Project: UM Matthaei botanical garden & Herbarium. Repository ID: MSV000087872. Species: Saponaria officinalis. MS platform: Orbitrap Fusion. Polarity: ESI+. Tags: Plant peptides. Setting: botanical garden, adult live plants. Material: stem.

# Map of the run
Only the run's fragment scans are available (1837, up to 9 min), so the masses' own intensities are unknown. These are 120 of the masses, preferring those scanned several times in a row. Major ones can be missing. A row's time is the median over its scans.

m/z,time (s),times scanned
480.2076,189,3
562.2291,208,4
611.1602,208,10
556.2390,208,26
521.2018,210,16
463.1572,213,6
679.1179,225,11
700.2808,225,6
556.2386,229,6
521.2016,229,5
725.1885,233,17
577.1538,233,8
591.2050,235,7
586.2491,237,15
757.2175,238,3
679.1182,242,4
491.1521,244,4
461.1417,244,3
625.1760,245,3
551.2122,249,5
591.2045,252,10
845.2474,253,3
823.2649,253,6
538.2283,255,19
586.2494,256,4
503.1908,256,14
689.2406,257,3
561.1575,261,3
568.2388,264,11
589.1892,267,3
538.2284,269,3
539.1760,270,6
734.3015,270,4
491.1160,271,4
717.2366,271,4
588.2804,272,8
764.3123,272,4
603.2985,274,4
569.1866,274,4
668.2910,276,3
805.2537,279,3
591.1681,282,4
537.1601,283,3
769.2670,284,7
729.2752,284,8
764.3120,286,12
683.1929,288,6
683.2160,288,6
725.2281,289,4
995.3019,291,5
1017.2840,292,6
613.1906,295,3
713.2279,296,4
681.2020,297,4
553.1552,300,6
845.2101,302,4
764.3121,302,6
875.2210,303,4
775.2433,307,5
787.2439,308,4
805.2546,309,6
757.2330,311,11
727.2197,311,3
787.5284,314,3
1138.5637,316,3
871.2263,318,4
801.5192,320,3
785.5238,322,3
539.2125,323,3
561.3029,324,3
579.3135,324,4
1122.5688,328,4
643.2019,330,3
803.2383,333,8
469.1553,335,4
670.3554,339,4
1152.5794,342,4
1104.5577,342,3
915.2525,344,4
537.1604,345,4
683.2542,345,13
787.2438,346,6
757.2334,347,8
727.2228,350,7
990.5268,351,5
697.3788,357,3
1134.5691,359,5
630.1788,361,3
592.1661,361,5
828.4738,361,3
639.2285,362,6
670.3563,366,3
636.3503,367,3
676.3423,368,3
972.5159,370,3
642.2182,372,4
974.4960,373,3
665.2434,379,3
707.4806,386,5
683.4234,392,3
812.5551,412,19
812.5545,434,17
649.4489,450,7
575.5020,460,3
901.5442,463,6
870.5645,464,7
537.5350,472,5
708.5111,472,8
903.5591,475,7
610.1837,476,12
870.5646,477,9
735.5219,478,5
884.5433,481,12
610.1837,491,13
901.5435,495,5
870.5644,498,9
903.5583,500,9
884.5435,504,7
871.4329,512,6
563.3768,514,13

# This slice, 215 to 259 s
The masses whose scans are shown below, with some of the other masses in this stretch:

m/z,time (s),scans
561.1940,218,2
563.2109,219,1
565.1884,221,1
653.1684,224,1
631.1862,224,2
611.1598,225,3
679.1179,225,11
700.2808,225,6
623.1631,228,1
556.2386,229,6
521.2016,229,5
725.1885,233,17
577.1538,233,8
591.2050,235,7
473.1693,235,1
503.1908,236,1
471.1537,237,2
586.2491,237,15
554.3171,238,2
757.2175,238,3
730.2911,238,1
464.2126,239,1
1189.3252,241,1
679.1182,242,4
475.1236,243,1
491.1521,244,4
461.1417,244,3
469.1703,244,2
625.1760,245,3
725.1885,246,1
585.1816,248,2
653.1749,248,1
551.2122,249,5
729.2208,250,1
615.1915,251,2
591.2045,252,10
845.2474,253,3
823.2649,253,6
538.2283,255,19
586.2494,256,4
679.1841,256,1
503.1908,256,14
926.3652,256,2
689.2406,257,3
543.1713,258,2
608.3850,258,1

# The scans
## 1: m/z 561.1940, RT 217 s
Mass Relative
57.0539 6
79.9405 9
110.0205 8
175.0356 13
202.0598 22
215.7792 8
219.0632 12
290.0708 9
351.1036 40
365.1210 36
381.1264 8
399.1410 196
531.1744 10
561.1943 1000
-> Ion C26H34NaO12+, likely [M+Na]+ of C26H34O12; structure open. Confidence 0.96. Likely class: Lignan glycosides.
Annotated peaks:
- 175.0356 = C8H8NaO3+
- 202.0598 = C10H11NaO3+•
- 219.0632 = C10H12NaO4+
- 365.1210 = C16H22NaO8+ loss of C10H12O4
- 399.1410 = C20H24NaO7+ loss of C6H10O5
- 561.1943 = precursor
Chance of each structure for C26H34O12 [M+Na]+:
- 45% Citrusin A, COc1cc(C=CCO)ccc1OC(CO)C(O)c1ccc(OC2OC(CO)C(O)C(O)C2O)c(OC)c1
- 4% COc1cc(C(O)C(COC2OC(CO)C(O)C(O)C2O)Oc2ccc(C=CCO)cc2OC)ccc1O
- 3% COc1ccc(C=CCO)cc1OC(CO)C(O)c1ccc(OC2OC(CO)C(O)C(O)C2O)c(OC)c1
- 48% none of these

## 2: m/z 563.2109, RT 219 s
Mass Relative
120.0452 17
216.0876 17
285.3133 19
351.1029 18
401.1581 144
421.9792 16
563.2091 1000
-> Best ion formula, uncertain: C26H36NaO12+. This scan alone may not settle the call. Confidence 0.84.
Annotated peaks:
- 401.1581 = C20H26NaO7+ loss of C6H10O5
- 563.2091 = precursor

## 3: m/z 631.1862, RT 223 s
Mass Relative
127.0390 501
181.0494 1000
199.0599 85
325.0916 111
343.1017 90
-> Ion C27H35O17+, likely [M+H]+ of C27H34O17; structure open. Confidence 0.95. Likely class: Tannins.
Annotated peaks:
- 181.0494 = C9H9O4+
- 199.0599 = C9H11O5+
- 325.0916 = C15H17O8+
- 343.1017 = C15H19O9+

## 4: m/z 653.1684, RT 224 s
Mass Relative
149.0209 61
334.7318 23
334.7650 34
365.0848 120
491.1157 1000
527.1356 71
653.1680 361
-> Elutes with scan 3, and together they fit one molecule, C27H34O17, as [M+H]+ there and [M+Na]+ here. So this ion is probably C27H34NaO17+.
Annotated peaks:
- 149.0209 = C6H6NaO3+
- 365.0848 = C15H18NaO9+
- 491.1157 = C21H24NaO12+ loss of C6H10O5
- 527.1356 = C21H28NaO14+ loss of C6H6O3
- 653.1680 = precursor

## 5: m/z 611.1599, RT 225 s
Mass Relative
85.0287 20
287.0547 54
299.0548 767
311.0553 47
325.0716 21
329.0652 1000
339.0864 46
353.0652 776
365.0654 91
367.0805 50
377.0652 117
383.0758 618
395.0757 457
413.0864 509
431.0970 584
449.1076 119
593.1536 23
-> Ion formula C27H31O16+; adduct and structure open. Confidence 1.00. Likely class: Flavonoids.
Annotated peaks:
- 287.0547 = C15H11O6+
- 299.0548 = C16H11O6+
- 311.0553 = C17H11O6+
- 329.0652 = C17H13O7+
- 339.0864 = C19H15O6+
- 353.0652 = C19H13O7+
- 367.0805 = C20H15O7+
- 383.0758 = C20H15O8+
- 413.0864 = C21H17O9+ loss of C6H14O7
- 431.0970 = C21H19O10+ loss of C6H12O6
- 449.1076 = C21H21O11+ loss of C6H10O5

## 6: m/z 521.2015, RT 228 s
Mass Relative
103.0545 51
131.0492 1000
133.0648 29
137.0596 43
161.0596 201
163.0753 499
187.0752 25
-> Ion formula C26H33O11+; adduct and structure open. Confidence 1.00.
Annotated peaks:
- 103.0545 = C8H7+
- 131.0492 = C9H7O+
- 137.0596 = C8H9O2+
- 161.0596 = C10H9O2+
- 163.0753 = C10H11O2+

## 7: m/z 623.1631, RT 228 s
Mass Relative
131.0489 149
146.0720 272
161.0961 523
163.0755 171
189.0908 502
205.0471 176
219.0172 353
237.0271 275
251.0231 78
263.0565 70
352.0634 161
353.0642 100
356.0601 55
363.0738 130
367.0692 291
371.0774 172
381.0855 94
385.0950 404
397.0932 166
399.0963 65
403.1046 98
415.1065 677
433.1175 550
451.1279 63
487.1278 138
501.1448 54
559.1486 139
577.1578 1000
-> Neutral losses: CH2O2 to 577.1578, CH2O2 + H2O to 559.1486.

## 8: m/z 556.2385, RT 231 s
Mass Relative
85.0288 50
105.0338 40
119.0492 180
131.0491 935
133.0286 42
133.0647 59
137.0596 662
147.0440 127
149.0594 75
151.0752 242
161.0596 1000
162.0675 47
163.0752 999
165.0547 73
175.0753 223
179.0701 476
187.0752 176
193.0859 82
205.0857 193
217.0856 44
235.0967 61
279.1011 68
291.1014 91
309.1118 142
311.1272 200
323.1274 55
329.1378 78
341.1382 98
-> Tentatively COc1cc(C(OC2OC(CO)C(O)C(O)C2O)C(CO)Oc2ccc(C=CCO)cc2OC)ccc1O or a related isomer (C26H34O12, [M+NH4]+). Confidence 0.53.
Annotated peaks:
- 85.0288 = C4H5O2+
- 105.0338 = C7H5O+
- 119.0492 = C8H7O+
- 131.0491 = C9H7O+
- 133.0286 = C8H5O2+
- 133.0647 = C9H9O+
- 137.0596 = C8H9O2+
- 147.0440 = C9H7O2+
- 149.0594 = C9H9O2+
- 151.0752 = C9H11O2+
- 161.0596 = C10H9O2+
- 163.0752 = C10H11O2+
- 165.0547 = C9H9O3+
- 175.0753 = C11H11O2+
- 179.0701 = C10H11O3+
- 187.0752 = C12H11O2+
- 193.0859 = C11H13O3+
- 205.0857 = C12H13O3+
- 217.0856 = C13H13O3+
- 235.0967 = C13H15O4+
- 279.1011 = C18H15O3+
- 291.1014 = C19H15O3+
- 329.1378 = C19H21O5+

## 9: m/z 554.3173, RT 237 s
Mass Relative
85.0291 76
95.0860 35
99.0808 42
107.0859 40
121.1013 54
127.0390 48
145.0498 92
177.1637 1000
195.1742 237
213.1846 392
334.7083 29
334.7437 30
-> Ion C25H48NO12+, likely [M+NH4]+ of C25H44O12; structure open. Confidence 0.99.
Annotated peaks:
- 85.0291 = C4H5O2+
- 99.0808 = C6H11O+
- 121.1013 = C9H13+
- 145.0498 = C6H9O4+
- 177.1637 = C13H21+
- 195.1742 = C13H23O+
- 213.1846 = C13H25O2+

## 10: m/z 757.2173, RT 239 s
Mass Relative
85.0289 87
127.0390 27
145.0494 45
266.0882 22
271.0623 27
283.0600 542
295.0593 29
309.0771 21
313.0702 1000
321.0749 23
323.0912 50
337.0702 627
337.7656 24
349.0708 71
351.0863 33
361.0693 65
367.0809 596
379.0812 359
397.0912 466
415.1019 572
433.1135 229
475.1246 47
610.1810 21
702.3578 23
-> Ion formula C33H41O20+; adduct and structure open. Confidence 1.00. Likely class: Flavonoids.
Annotated peaks:
- 85.0289 = C4H5O2+
- 145.0494 = C6H9O4+
- 283.0600 = C16H11O5+
- 313.0702 = C17H13O6+
- 323.0912 = C19H15O5+
- 337.0702 = C19H13O6+
- 349.0708 = C20H13O6+
- 367.0809 = C20H15O7+
- 379.0812 = C21H15O7+
- 397.0912 = C21H17O8+
- 415.1019 = C21H19O9+
- 433.1135 = C21H21O10+
- 475.1246 = C23H23O11+

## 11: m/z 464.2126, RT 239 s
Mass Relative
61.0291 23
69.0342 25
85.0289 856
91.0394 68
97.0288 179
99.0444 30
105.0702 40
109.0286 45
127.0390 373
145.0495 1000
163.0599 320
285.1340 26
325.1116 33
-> Ion C20H34NO11+, likely [M+NH4]+ of C20H30O11; structure open. Confidence 1.00.
Annotated peaks:
- 85.0289 = C4H5O2+
- 91.0394 = C3H7O3+
- 97.0288 = C5H5O2+
- 105.0702 = C8H9+
- 109.0286 = C6H5O2+
- 145.0495 = C6H9O4+
- 163.0599 = C6H11O5+
Chance of each structure for C20H30O11 [M+NH4]+:
- 13% OCC1OC(OCC2OC(OCCc3ccccc3)C(O)C(O)C2O)C(O)C(O)C1O
- 7% Phenethyl sophoroside, OCC1OC(OC2C(OCCc3ccccc3)OC(CO)C(O)C2O)C(O)C(O)C1O
- 80% none of these

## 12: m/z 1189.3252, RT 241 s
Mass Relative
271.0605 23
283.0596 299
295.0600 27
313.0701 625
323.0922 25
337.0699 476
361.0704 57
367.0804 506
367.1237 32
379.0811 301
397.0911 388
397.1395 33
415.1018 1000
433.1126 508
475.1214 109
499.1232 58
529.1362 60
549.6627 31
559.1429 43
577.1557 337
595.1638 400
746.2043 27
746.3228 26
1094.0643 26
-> Ion formula C54H61O30+; adduct and structure open. Confidence 1.00. Likely class: Flavonoids.
Annotated peaks:
- 283.0596 = C16H11O5+
- 313.0701 = C17H13O6+
- 337.0699 = C19H13O6+
- 361.0704 = C21H13O6+
- 367.0804 = C20H15O7+
- 379.0811 = C21H15O7+
- 397.0911 = C21H17O8+
- 415.1018 = C21H19O9+
- 433.1126 = C21H21O10+
- 499.1232 = C25H23O11+

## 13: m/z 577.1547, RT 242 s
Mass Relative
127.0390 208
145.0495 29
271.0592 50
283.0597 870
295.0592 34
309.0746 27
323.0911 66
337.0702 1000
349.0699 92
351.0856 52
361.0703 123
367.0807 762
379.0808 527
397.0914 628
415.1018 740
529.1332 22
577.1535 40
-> Ion formula C27H29O14+; adduct and structure open. Confidence 1.00. Likely class: Flavonoids.
Annotated peaks:
- 271.0592 = C15H11O5+
- 283.0597 = C16H11O5+
- 323.0911 = C19H15O5+
- 337.0702 = C19H13O6+
- 349.0699 = C20H13O6+
- 351.0856 = C20H15O6+
- 367.0807 = C20H15O7+
- 379.0808 = C21H15O7+ loss of C6H14O7
- 397.0914 = C21H17O8+ loss of C6H12O6
- 415.1018 = C21H19O9+ loss of C6H10O5
- 577.1535 = precursor

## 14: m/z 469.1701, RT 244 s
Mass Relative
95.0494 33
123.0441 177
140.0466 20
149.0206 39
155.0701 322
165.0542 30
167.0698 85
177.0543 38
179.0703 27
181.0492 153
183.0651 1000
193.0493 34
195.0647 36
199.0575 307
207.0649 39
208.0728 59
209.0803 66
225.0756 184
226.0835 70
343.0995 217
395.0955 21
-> Ion C22H29O11+, likely [M+H]+ of C22H28O11; structure open. Confidence 0.94.
Annotated peaks:
- 123.0441 = C7H7O2+
- 155.0701 = C8H11O3+
- 167.0698 = C9H11O3+
- 181.0492 = C9H9O4+
- 183.0651 = C9H11O4+
- 209.0803 = C11H13O4+
- 225.0756 = C11H13O5+
Chance of each structure for C22H28O11 [M+H]+:
- 13% COc1cc(C(=O)C(CO)Oc2c(OC)cc(C(O)C(O)CO)cc2OC)cc(OC)c1O (in silico)
- 87% none of these

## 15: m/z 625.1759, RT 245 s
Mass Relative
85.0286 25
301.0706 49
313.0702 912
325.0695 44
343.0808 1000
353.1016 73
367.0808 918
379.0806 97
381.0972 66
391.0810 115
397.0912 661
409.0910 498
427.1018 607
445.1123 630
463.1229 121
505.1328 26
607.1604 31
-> Ion formula C28H33O16+; adduct and structure open. Confidence 1.00. Likely class: Flavonoids.
Annotated peaks:
- 301.0706 = C16H13O6+
- 313.0702 = C17H13O6+
- 343.0808 = C18H15O7+
- 353.1016 = C20H17O6+
- 367.0808 = C20H15O7+
- 381.0972 = C21H17O7+
- 397.0912 = C21H17O8+
- 427.1018 = C22H19O9+ loss of C6H14O7
- 445.1123 = C22H21O10+ loss of C6H12O6
- 463.1229 = C22H23O11+ loss of C6H10O5

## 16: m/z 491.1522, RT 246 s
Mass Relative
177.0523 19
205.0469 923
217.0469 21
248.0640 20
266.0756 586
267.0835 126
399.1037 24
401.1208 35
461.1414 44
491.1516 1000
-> Comes out with scan 14, and together they fit one molecule, C22H28O11, as [M+H]+ there and [M+Na]+ here. That would make the ion C22H28NaO11+.
Annotated peaks:
- 205.0469 = C9H10NaO4+
- 266.0756 = C11H15NaO6+•
- 267.0835 = C11H16NaO6+
- 461.1414 = C21H26NaO10+ loss of CH2O
- 491.1516 = precursor
Chance of each structure for C22H28O11 [M+Na]+:
- 19% COc1cc(C(=O)C(CO)Oc2c(OC)cc(C(O)C(O)CO)cc2OC)cc(OC)c1O (in silico)
- 81% none of these

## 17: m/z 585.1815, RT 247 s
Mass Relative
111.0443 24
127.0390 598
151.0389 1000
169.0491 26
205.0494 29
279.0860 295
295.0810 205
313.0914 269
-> Ion formula C26H33O15+; adduct and structure open. Confidence 1.00. Likely class: Tannins.
Annotated peaks:
- 151.0389 = C8H7O3+
- 279.0860 = C14H15O6+
- 295.0810 = C14H15O7+
- 313.0914 = C14H17O8+

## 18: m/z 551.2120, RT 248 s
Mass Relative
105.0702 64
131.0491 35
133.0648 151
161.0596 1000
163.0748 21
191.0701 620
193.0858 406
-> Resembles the [M+H-H2O]+ spectrum of a known compound (COc1ccc(C(OC2OC(CO)C(O)C(O)C2O)C(CO)Oc2ccc(C=CCO)cc2OC)cc1O, m/z 521.2017); the precursor differs by +CH2O. Ion formula C27H35O12+. The formula is firmer than the structure.
Annotated peaks:
- 105.0702 = C8H9+
- 131.0491 = C9H7O+
- 133.0648 = C9H9O+
- 161.0596 = C10H9O2+
- 163.0748 = C10H11O2+
- 191.0701 = C11H11O3+
- 193.0858 = C11H13O3+

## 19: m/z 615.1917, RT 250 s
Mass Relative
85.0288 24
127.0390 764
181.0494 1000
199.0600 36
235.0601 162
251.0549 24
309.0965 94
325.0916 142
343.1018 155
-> Ion C27H35O16+, likely [M+H]+ of C27H34O16; structure open. Confidence 0.96. Likely class: Tannins.
Annotated peaks:
- 181.0494 = C9H9O4+
- 235.0601 = C12H11O5+
- 309.0965 = C15H17O7+
- 325.0916 = C15H17O8+
- 343.1018 = C15H19O9+

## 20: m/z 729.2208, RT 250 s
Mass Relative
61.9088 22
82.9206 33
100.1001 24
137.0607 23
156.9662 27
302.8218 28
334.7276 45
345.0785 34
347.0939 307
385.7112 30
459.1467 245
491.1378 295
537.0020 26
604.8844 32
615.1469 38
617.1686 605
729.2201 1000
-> Ion C30H42NaO19+, likely [M+Na]+ of C30H42O19; structure open. Confidence 0.93.
Annotated peaks:
- 345.0785 = C12H18NaO10+
- 347.0939 = C12H20NaO10+
- 459.1467 = C18H28NaO12+
- 491.1378 = C18H28NaO14+
- 617.1686 = C24H34NaO17+ loss of C6H8O2
- 729.2201 = precursor

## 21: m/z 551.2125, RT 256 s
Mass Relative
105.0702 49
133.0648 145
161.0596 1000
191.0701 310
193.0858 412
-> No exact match. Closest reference: a known compound, COc1ccc(C(OC2OC(CO)C(O)C(O)C2O)C(CO)Oc2ccc(C=CCO)cc2OC)cc1O ([M+H-H2O]+ 521.2017), shifted by +30.0106 (+CH2O). Ion formula C27H35O12+. Treat the relationship as a lead only.
Annotated peaks:
- 105.0702 = C8H9+
- 133.0648 = C9H9O+
- 161.0596 = C10H9O2+
- 191.0701 = C11H11O3+
- 193.0858 = C11H13O3+

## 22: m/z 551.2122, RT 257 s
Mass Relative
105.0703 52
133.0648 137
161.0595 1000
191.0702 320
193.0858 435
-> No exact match. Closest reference: a known compound, COc1ccc(C(OC2OC(CO)C(O)C(O)C2O)C(CO)Oc2ccc(C=CCO)cc2OC)cc1O ([M+H-H2O]+ 521.2017), shifted by +30.0106 (+CH2O). Ion formula C27H35O12+. The scaffold is a hypothesis.
Annotated peaks:
- 105.0703 = C8H9+
- 133.0648 = C9H9O+
- 161.0595 = C10H9O2+
- 191.0702 = C11H11O3+
- 193.0858 = C11H13O3+

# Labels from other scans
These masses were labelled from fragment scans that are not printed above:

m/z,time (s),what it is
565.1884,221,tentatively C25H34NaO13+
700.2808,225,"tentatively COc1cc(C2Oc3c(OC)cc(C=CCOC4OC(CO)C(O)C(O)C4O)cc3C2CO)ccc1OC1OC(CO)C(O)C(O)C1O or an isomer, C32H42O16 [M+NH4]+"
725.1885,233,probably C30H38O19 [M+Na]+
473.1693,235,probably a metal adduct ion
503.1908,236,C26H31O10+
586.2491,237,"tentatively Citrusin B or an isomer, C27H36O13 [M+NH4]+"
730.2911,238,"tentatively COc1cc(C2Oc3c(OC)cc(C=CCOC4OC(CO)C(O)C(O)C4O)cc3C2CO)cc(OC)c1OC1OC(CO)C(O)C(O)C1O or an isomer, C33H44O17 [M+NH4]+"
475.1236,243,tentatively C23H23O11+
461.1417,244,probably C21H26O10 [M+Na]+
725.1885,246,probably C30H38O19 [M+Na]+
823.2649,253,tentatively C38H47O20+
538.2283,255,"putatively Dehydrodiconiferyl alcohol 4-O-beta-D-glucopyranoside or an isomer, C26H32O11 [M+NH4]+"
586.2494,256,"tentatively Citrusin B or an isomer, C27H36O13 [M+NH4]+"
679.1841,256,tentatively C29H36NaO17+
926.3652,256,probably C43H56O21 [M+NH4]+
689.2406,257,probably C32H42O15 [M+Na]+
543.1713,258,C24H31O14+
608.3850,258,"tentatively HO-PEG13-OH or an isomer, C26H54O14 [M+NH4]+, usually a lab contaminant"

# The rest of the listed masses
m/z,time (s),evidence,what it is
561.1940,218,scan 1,probably C26H34O12 [M+Na]+
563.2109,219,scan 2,tentatively C26H36NaO12+
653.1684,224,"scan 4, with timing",probably [M+Na]+ of the molecule that gives 631.1862 (C27H34O17)
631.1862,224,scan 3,probably C27H34O17 [M+H]+
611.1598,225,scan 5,C27H31O16+
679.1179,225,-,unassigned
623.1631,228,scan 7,unassigned
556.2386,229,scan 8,"tentatively COc1cc(C(OC2OC(CO)C(O)C(O)C2O)C(CO)Oc2ccc(C=CCO)cc2OC)ccc1O or an isomer, C26H34O12 [M+NH4]+"
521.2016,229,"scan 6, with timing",probably [M+H-H2O]+ of the molecule that gives 556.2386 (C26H34O12)
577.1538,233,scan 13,C27H29O14+
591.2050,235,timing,probably [M+Na]+ of the molecule that gives 586.2491 (tentatively Citrusin B or an isomer)
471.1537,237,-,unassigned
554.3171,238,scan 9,probably C25H44O12 [M+NH4]+
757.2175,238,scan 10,C33H41O20+
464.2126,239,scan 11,probably C20H30O11 [M+NH4]+
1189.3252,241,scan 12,C54H61O30+
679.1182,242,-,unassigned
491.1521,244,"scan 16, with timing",probably [M+Na]+ of the molecule that gives 469.1703 (C22H28O11)
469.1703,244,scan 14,probably C22H28O11 [M+H]+
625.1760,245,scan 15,C28H33O16+
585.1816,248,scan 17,C26H33O15+
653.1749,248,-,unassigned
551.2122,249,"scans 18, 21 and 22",C27H35O12+
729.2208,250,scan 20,probably C30H42O19 [M+Na]+
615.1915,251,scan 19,probably C27H34O16 [M+H]+
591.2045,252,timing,probably [M+Na]+ of the molecule that gives 586.2494 (tentatively Citrusin B or an isomer)
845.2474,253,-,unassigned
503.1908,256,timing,probably [M+H-H2O]+ of the molecule that gives 538.2283 (C26H32O11)

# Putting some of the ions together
- At 224 s, 2 masses probably come from one molecule, C27H34O17: 631.1862 [M+H]+ and 653.1684 [M+Na]+.
- At 229 s, 2 masses probably come from one molecule, tentatively COc1cc(C(OC2OC(CO)C(O)C(O)C2O)C(CO)Oc2ccc(C=CCO)cc2OC)ccc1O or an isomer (C26H34O12): 556.2386 [M+NH4]+ and 521.2016 [M+H-H2O]+.
- At 237 s, 2 masses probably come from one molecule, tentatively Citrusin B or an isomer (C27H36O13): 586.2491 [M+NH4]+ and 591.2050 [M+Na]+.
- At 244 s, 2 masses probably come from one molecule, C22H28O11: 469.1703 [M+H]+ and 491.1521 [M+Na]+.
- At 255 s, 2 masses probably come from one molecule, putatively Dehydrodiconiferyl alcohol 4-O-beta-D-glucopyranoside or an isomer (C26H32O11): 538.2283 [M+NH4]+ and 503.1908 [M+H-H2O]+.
- At 256 s, 2 masses probably come from one molecule, tentatively Citrusin B or an isomer (C27H36O13): 586.2494 [M+NH4]+ and 591.2045 [M+Na]+.